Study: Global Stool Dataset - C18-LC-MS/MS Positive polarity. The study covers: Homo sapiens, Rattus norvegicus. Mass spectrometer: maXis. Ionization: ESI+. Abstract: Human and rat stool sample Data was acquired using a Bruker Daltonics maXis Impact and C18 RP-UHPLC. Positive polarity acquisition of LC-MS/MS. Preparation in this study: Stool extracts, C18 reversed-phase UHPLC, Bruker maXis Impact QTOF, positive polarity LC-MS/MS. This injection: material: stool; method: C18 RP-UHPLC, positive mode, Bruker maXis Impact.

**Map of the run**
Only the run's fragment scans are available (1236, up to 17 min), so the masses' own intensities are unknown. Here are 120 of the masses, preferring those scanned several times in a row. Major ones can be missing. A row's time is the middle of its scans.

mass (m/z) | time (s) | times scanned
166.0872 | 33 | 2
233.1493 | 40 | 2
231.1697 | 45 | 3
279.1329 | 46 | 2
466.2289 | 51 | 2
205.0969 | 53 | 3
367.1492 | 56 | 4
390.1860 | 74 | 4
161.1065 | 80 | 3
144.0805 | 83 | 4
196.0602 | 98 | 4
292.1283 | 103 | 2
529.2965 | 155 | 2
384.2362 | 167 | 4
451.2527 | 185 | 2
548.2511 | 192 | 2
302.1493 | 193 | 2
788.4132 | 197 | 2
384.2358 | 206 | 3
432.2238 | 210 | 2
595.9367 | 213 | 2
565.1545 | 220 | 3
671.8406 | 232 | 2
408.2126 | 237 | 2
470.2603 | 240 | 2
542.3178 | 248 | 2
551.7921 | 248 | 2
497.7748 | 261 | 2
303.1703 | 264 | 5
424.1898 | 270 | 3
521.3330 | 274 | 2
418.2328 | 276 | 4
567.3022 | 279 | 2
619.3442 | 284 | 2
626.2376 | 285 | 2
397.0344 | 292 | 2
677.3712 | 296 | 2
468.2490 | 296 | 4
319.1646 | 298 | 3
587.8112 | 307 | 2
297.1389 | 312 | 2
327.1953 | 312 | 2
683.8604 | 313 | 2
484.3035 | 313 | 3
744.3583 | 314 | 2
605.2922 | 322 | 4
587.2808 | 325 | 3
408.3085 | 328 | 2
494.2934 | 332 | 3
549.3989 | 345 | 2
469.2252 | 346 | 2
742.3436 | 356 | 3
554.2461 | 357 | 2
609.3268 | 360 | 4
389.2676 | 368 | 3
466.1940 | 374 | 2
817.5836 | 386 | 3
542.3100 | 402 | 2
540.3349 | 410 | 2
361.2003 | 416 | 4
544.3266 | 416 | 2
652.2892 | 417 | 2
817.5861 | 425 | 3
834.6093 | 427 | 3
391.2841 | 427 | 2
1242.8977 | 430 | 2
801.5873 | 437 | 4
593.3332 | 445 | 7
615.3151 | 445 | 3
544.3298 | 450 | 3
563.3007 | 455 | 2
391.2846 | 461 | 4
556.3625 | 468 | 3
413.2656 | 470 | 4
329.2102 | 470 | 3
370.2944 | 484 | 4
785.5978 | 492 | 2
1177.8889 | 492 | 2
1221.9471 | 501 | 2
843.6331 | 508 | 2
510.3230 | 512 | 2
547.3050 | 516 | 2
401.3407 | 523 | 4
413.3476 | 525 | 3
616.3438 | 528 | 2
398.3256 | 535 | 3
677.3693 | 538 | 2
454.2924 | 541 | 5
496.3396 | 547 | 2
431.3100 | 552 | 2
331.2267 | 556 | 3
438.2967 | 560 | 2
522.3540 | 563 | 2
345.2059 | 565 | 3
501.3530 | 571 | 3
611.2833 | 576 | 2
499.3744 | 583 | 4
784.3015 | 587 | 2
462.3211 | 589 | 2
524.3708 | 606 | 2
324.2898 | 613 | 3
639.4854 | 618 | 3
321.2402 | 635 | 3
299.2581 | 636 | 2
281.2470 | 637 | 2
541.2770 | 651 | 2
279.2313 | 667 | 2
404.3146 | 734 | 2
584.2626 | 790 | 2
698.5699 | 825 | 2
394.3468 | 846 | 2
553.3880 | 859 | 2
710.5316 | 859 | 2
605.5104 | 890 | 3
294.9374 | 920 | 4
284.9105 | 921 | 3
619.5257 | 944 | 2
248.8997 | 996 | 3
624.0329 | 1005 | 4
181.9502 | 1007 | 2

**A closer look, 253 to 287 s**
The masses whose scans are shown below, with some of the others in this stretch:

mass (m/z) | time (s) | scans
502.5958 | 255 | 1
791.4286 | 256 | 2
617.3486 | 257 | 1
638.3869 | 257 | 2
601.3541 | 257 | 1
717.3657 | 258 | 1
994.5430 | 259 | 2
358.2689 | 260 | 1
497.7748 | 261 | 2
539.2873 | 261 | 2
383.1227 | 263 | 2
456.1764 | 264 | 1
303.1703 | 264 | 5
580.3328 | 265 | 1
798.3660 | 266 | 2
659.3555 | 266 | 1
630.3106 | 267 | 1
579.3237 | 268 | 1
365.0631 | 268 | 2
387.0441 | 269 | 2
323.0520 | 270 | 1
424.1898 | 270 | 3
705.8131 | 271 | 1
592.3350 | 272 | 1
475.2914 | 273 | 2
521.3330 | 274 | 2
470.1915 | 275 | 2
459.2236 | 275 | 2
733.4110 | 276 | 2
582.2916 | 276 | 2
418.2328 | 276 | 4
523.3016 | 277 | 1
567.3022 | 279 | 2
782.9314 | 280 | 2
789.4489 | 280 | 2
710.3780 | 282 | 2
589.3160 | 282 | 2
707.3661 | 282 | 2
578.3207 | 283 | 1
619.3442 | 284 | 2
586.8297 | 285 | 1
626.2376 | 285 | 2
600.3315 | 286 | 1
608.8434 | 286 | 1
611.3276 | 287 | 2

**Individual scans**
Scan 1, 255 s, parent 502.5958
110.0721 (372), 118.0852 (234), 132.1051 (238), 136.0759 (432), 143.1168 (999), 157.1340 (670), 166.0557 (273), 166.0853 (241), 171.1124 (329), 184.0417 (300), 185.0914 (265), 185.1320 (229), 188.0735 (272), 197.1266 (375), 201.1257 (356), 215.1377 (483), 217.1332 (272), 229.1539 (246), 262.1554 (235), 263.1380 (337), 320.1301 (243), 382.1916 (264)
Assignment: Fragments with one fitting formula: 157.1340 C8H17N2O+, 136.0759 C8H10NO+, 118.0852 C5H12NO2+. Often a marker: 136.0759 (tyrosine immonium); isomers are possible.

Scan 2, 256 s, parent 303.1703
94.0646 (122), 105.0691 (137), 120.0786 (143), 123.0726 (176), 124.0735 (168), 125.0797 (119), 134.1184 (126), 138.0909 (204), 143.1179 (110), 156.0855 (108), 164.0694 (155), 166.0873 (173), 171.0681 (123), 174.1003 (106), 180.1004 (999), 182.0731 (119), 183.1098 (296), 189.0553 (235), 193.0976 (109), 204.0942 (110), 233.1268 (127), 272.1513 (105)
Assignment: C17H23N2O3+; most likely C17H22N2O3 as [M+H]+. No structure assigned.
Peak formulas, by exact mass: 94.0646 C6H8N+; 105.0691 C8H9+ loss of C9H14N2O3; 138.0909 C8H12NO+ loss of C9H11NO2; 143.1179 C7H15N2O+ loss of C10H8O2; 164.0694 C9H10NO2+ loss of C8H13NO; 171.0681 C11H9NO+•; 180.1004 C10H14NO2+ loss of C7H9NO; 182.0731 C13H10O+•; 193.0976 C10H13N2O2+ loss of C7H10O; 233.1268 C13H17N2O2+ loss of C4H6O; 272.1513 C16H20N2O2+•

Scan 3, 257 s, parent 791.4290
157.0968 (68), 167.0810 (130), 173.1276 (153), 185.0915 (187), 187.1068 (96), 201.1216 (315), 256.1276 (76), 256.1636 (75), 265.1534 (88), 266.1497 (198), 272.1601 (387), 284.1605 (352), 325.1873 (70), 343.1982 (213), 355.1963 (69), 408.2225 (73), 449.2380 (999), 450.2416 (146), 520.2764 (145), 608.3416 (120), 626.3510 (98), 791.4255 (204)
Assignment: [M+H]+ of C37H58N8O11; a weak lead is CC(NC(=O)C(NC(=O)C(N)C(C)O)C(C)C)C(=O)NC(C)C(=O)N1CCCC1C(=O)NC(CO)C(=O)NC(C(=O)NC(Cc1ccccc1)C(=O)O)C(C)C or something close to it. Class: Polypeptides.
Ranked candidates for C37H58N8O11 [M+H]+: CC(NC(=O)C(NC(=O)C(N)C(C)O)C(C)C)C(=O)NC(C)C(=O)N1CCCC1C(=O)NC(CO)C(=O)NC(C(=O)NC(Cc1ccccc1)C(=O)O)C(C)C: 39%; none of these: 61%
Peak formulas, by exact mass: 157.0968 C7H13N2O2+; 167.0810 C8H11N2O2+; 173.1276 C8H17N2O2+; 185.0915 C8H13N2O3+; 187.1068 C8H15N2O3+; 256.1276 C11H18N3O4+; 265.1534 C14H21N2O3+; 266.1497 C13H20N3O3+; 791.4255 C37H59N8O11+ (precursor)

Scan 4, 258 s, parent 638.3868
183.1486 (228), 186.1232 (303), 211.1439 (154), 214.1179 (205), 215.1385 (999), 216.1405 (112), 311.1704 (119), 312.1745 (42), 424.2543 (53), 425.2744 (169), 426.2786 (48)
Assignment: C30H52N7O8+; most likely C30H51N7O8 as [M+H]+. No structure assigned. Class: Polypeptides.
Peak formulas, by exact mass: 183.1486 C10H19N2O+; 186.1232 C8H16N3O2+; 211.1439 C11H19N2O2+; 214.1179 C9H16N3O3+; 215.1385 C10H19N2O3+; 424.2543 C20H34N5O5+; 425.2744 C21H37N4O5+

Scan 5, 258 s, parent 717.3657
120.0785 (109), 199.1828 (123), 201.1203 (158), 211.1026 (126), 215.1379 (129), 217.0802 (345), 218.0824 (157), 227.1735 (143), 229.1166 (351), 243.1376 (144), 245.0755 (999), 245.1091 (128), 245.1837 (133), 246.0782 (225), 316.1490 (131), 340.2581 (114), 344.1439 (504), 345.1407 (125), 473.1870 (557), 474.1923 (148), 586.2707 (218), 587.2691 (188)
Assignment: Ion formula probably C31H53N6O13+.
Ranked candidates for C31H52N6O13 [M+H]+: CC(C)CC(NC(=O)C(CC(=O)O)NC(=O)C(CC(C)C)NC(=O)C(CCC(=O)O)NC(=O)C(CC(C)C)NC(=O)C(N)CC(=O)O)C(=O)O: 9%; CCC(C)C(NC(=O)C(NC(=O)C(CCC(=O)O)NC(=O)C(CC(=O)O)NC(=O)C(CC(C)C)NC(=O)C(N)CC(=O)O)C(C)CC)C(=O)O (in silico): 7%; none of these: 84%
Peak formulas, by exact mass: 211.1026 C5H15N4O5+; 215.1379 C10H19N2O3+; 229.1166 C10H17N2O4+; 243.1376 C16H19O2+; 245.0755 C9H13N2O6+; 245.1091 C5H17N4O7+; 316.1490 C13H22N3O6+; 340.2581 C18H34N3O3+; 473.1870 C19H29N4O10+

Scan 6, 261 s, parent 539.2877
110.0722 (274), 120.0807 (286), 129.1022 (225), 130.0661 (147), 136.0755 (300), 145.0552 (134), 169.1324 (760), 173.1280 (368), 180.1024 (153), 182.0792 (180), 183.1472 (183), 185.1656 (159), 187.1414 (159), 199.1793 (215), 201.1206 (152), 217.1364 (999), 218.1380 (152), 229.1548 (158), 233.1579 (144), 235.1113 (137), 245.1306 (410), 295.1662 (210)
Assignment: Fragments with one fitting formula: 136.0755 C8H10NO+, 129.1022 C6H13N2O+, 120.0807 C8H10N+. Often a marker: 136.0755 (tyrosine immonium), 120.0807 (phenylalanine immonium); isomers are possible.

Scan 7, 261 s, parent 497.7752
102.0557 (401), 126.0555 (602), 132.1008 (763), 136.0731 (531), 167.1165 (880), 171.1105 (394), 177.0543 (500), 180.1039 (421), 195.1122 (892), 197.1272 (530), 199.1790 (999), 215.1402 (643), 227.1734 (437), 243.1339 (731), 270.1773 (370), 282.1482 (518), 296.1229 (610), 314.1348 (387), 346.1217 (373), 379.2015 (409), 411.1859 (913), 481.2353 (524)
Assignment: Fragments with one fitting formula: 126.0555 C6H8NO2+.

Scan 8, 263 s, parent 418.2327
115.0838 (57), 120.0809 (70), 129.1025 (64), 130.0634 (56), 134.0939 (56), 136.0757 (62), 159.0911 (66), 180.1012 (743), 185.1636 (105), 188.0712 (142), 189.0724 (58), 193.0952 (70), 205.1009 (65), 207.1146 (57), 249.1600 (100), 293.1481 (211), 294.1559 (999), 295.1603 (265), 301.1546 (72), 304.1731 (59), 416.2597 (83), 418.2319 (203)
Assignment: Fragments with one fitting formula: 159.0911 C10H11N2+, 136.0757 C8H10NO+, 129.1025 C6H13N2O+, 120.0809 C8H10N+.

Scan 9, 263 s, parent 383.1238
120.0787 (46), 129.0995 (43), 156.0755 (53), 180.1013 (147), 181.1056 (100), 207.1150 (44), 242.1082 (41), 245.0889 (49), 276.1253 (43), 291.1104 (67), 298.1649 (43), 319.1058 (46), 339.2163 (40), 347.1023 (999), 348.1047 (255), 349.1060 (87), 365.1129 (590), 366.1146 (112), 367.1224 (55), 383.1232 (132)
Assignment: Ion formula probably C20H19N2O6+.
Peak formulas, by exact mass: 180.1013 C10H14NO2+; 207.1150 C16H15+ loss of C4H4N2O6; 291.1104 C18H15N2O2+ loss of C2H4O4; 319.1058 C19H15N2O3+ loss of CH2O2 + H2O; 347.1023 C20H15N2O4+ loss of 2 H2O; 365.1129 C20H17N2O5+ loss of H2O; 383.1232 C20H19N2O6+ (precursor)

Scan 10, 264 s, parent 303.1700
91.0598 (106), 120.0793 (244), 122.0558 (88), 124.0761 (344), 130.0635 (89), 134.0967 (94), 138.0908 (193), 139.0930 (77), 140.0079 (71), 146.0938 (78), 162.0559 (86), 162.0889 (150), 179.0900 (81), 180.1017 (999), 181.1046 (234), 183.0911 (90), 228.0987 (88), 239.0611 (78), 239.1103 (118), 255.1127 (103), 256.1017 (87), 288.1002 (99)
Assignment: C17H23N2O3+; most likely C17H22N2O3 as [M+H]+. No structure assigned.
Peak formulas, by exact mass: 124.0761 C7H10NO+ loss of C10H13NO2; 134.0967 C9H12N+ loss of C8H11NO3; 138.0908 C8H12NO+ loss of C9H11NO2; 180.1017 C10H14NO2+ loss of C7H9NO; 183.0911 C12H11N2+ loss of C5H12O3; 255.1127 C15H15N2O2+

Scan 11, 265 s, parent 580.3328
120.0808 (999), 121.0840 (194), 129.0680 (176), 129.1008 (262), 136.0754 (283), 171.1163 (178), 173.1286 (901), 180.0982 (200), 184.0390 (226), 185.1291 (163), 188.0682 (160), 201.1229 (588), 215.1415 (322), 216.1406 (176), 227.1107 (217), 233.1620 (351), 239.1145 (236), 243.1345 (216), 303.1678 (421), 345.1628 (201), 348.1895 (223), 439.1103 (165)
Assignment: Fragments with one fitting formula: 171.1163 C13H15+, 120.0808 C8H10N+. Often a marker: 120.0808 (phenylalanine immonium); isomers are possible.

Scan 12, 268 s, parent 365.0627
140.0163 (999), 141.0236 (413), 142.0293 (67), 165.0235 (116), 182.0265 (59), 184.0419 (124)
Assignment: C16H17N2O4S2+; most likely C16H16N2O4S2 as [M+H]+. No structure assigned. Class: Benzene and substituted derivatives.
Peak formulas, by exact mass: 140.0163 C6H6NOS+; 141.0236 C6H7NOS+•; 165.0235 C8H7NOS+•; 182.0265 C8H8NO2S+ loss of C8H9NO2S; 184.0419 C8H10NO2S+ loss of C8H7NO2S

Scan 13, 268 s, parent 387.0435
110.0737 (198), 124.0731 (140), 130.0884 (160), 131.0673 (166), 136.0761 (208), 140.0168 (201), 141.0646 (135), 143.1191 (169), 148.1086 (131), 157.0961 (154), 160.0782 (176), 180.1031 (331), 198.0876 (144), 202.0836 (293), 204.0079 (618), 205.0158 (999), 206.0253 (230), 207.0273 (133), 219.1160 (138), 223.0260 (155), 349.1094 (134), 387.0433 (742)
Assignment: Appears at about the same time as scan 12, and together they fit one molecule, C16H16N2O4S2, as [M+H]+ there and [M+Na]+ here. So this ion is probably C16H16N2NaO4S2+.
Peak formulas, by exact mass: 136.0761 C8H10NO+; 140.0168 C6H6NOS+; 141.0646 C6H9N2O2+; 198.0876 C11H13NNaO+ loss of C5H3NO3S2; 202.0836 C10H13NNaO2+ loss of C6H3NO2S2; 206.0253 C10H8NO2S+ loss of C6H8NNaO2S; 207.0273 C9H12NaS2+ loss of C7H4N2O4; 387.0433 C16H16N2NaO4S2+ (precursor)

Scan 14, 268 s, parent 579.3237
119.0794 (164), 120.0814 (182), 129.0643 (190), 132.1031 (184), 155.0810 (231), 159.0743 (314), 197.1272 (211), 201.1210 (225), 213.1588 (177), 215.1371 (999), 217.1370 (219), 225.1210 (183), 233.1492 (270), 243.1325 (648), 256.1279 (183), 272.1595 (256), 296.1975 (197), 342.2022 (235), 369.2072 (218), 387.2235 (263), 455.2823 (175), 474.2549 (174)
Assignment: Fragments with one fitting formula: 120.0814 C8H10N+. Often a marker: 120.0814 (phenylalanine immonium); isomers are possible.

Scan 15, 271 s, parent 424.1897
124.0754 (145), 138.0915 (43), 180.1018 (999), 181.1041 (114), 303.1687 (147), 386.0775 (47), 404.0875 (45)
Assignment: Ranked ion formulas (unconfirmed): C20H30N3O5S+ 0.14.

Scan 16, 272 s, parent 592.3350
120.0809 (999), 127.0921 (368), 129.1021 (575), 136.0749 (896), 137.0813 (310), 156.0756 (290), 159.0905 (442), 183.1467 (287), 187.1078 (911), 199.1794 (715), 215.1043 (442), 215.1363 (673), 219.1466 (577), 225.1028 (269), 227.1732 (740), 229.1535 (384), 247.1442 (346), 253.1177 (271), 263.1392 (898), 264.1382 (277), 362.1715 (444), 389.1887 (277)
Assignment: C29H46N5O8+; most likely C29H45N5O8 as [M+H]+. No structure assigned. This scan alone may not settle the call.
Peak formulas, by exact mass: 120.0809 C8H10N+; 129.1021 C6H13N2O+; 136.0749 C8H10NO+; 156.0756 C6H10N3O2+; 159.0905 C10H11N2+; 187.1078 C8H15N2O3+; 199.1794 C11H23N2O+; 215.1043 C12H13N3O+•; 225.1028 C14H13N2O+; 229.1535 C11H21N2O3+; 247.1442 C14H19N2O2+; 253.1177 C12H17N2O4+; 263.1392 C14H19N2O3+; 264.1382 C18H18NO+

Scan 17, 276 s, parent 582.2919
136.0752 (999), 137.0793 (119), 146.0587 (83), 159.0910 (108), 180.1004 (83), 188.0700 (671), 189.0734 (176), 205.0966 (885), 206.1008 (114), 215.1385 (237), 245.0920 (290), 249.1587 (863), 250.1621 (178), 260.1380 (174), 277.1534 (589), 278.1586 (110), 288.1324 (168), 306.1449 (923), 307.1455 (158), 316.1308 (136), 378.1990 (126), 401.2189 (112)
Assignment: C30H40N5O7+; most likely C30H39N5O7 as [M+H]+. No structure assigned. Class: Polypeptides.
Ranked candidates for C30H39N5O7 [M+H]+: CCC(C)C(NC(=O)C(N)Cc1ccc(O)cc1)C(=O)NC(C(=O)NC(Cc1c[nH]c2ccccc12)C(=O)O)C(C)O (in silico): 9%; CC(C)CC(NC(=O)C(N)Cc1ccc(O)cc1)C(=O)NC(C(=O)NC(Cc1c[nH]c2ccccc12)C(=O)O)C(C)O (in silico): 6%; none of these: 85%
Peak formulas, by exact mass: 136.0752 C8H10NO+; 146.0587 C9H8NO+; 159.0910 C10H11N2+; 188.0700 C11H10NO2+; 205.0966 C11H13N2O2+; 215.1385 C10H19N2O3+; 245.0920 C13H13N2O3+; 249.1587 C14H21N2O2+; 260.1380 C14H18N3O2+; 277.1534 C15H21N2O3+; 288.1324 C15H18N3O3+; 306.1449 C15H20N3O4+

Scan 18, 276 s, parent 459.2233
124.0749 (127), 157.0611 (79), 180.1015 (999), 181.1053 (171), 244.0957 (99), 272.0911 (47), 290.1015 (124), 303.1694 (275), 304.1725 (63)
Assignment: Ranked ion formulas (unconfirmed): C23H31N4O6+ 0.20.

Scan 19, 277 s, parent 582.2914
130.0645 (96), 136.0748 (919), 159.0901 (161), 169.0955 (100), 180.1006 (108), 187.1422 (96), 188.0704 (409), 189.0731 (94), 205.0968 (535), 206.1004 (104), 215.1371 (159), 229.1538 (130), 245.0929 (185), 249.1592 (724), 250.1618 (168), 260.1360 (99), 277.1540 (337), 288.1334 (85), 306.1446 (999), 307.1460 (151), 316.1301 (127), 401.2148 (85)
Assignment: C30H40N5O7+; most likely C30H39N5O7 as [M+H]+. No structure assigned. Class: Polypeptides.
Ranked candidates for C30H39N5O7 [M+H]+: CCC(C)C(NC(=O)C(N)Cc1ccc(O)cc1)C(=O)NC(C(=O)NC(Cc1c[nH]c2ccccc12)C(=O)O)C(C)O (in silico): 9%; CC(C)CC(NC(=O)C(N)Cc1ccc(O)cc1)C(=O)NC(C(=O)NC(Cc1c[nH]c2ccccc12)C(=O)O)C(C)O (in silico): 6%; none of these: 85%
Peak formulas, by exact mass: 130.0645 C9H8N+; 136.0748 C8H10NO+; 180.1006 C10H14NO2+; 188.0704 C11H10NO2+; 205.0968 C11H13N2O2+; 229.1538 C11H21N2O3+; 245.0929 C16H11N3+•; 249.1592 C14H21N2O2+; 277.1540 C15H21N2O3+; 288.1334 C15H18N3O3+; 306.1446 C15H20N3O4+

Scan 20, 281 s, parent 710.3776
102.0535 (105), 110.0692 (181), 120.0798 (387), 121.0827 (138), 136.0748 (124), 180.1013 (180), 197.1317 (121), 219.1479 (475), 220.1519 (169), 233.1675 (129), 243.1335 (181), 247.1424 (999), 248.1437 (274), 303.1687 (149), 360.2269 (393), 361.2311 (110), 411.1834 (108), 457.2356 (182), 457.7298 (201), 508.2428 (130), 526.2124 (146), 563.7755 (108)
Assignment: Fragments with one fitting formula: 120.0798 C8H10N+. Often a marker: 120.0798 (phenylalanine immonium); isomers are possible.

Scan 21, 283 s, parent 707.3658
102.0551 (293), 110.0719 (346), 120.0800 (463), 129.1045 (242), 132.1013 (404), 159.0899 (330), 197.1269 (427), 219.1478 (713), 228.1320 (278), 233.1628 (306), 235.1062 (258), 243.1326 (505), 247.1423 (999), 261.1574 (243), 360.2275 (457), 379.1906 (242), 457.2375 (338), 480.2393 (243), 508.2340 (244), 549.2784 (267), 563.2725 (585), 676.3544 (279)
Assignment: Fragments with one fitting formula: 120.0800 C8H10N+, 102.0551 C4H8NO2+. Often a marker: 120.0800 (phenylalanine immonium); isomers are possible.

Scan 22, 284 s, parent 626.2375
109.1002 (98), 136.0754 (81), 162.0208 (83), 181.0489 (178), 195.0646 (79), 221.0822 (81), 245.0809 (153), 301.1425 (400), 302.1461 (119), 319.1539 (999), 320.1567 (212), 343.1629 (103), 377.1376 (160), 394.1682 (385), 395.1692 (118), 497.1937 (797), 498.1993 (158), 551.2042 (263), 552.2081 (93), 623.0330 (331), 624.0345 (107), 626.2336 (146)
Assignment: Neutral losses: C2H5NO2 to 551.2042, C5H7NO3 to 497.1937. Fragments with one fitting formula: 109.1002 C8H13+.

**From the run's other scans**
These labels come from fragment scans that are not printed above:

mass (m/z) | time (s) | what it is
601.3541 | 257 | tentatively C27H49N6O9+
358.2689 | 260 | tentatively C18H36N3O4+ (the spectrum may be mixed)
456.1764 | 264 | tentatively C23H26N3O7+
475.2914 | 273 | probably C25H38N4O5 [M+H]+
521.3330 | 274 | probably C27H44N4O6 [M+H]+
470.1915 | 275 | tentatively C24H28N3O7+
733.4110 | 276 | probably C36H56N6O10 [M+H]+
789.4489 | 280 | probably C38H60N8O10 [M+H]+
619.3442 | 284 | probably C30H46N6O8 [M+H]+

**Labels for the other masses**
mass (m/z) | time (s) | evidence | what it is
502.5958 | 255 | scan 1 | unknown
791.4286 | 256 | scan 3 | tentatively CC(NC(=O)C(NC(=O)C(N)C(C)O)C(C)C)C(=O)NC(C)C(=O)N1CCCC1C(=O)NC(CO)C(=O)NC(C(=O)NC(Cc1ccccc1)C(=O)O)C(C)C or an isomer, C37H58N8O11 [M+H]+
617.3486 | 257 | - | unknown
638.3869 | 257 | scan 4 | probably C30H51N7O8 [M+H]+
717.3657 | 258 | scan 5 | tentatively C31H53N6O13+
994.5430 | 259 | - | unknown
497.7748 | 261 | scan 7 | unknown
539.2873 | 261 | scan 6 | unknown
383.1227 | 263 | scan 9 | tentatively C20H19N2O6+
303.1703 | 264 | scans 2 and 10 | probably C17H22N2O3 [M+H]+
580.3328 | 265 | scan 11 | unknown
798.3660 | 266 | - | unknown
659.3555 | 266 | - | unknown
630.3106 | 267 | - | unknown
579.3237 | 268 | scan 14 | unknown
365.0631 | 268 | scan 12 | probably C16H16N2O4S2 [M+H]+
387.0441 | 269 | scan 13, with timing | probably [M+Na]+ of the molecule that gives 365.0631 (C16H16N2O4S2)
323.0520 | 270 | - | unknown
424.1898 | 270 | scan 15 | unknown
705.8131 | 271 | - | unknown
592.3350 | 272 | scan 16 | probably C29H45N5O8 [M+H]+
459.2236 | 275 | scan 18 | unknown
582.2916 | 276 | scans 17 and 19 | probably C30H39N5O7 [M+H]+
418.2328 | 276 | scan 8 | unknown
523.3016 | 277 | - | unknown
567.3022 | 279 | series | likely an ethoxylated polymer, in a series with steps of C2H4O
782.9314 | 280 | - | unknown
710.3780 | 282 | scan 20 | unknown
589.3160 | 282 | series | likely an ethoxylated polymer, in a series with steps of C2H4O
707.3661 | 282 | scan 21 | unknown
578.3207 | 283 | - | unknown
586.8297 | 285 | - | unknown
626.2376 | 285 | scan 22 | unknown
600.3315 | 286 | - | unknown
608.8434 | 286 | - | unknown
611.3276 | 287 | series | likely an ethoxylated polymer, in a series with steps of C2H4O

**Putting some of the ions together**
- At 268 s, 2 masses probably come from one molecule, C16H16N2O4S2: 365.0631 [M+H]+ and 387.0441 [M+Na]+.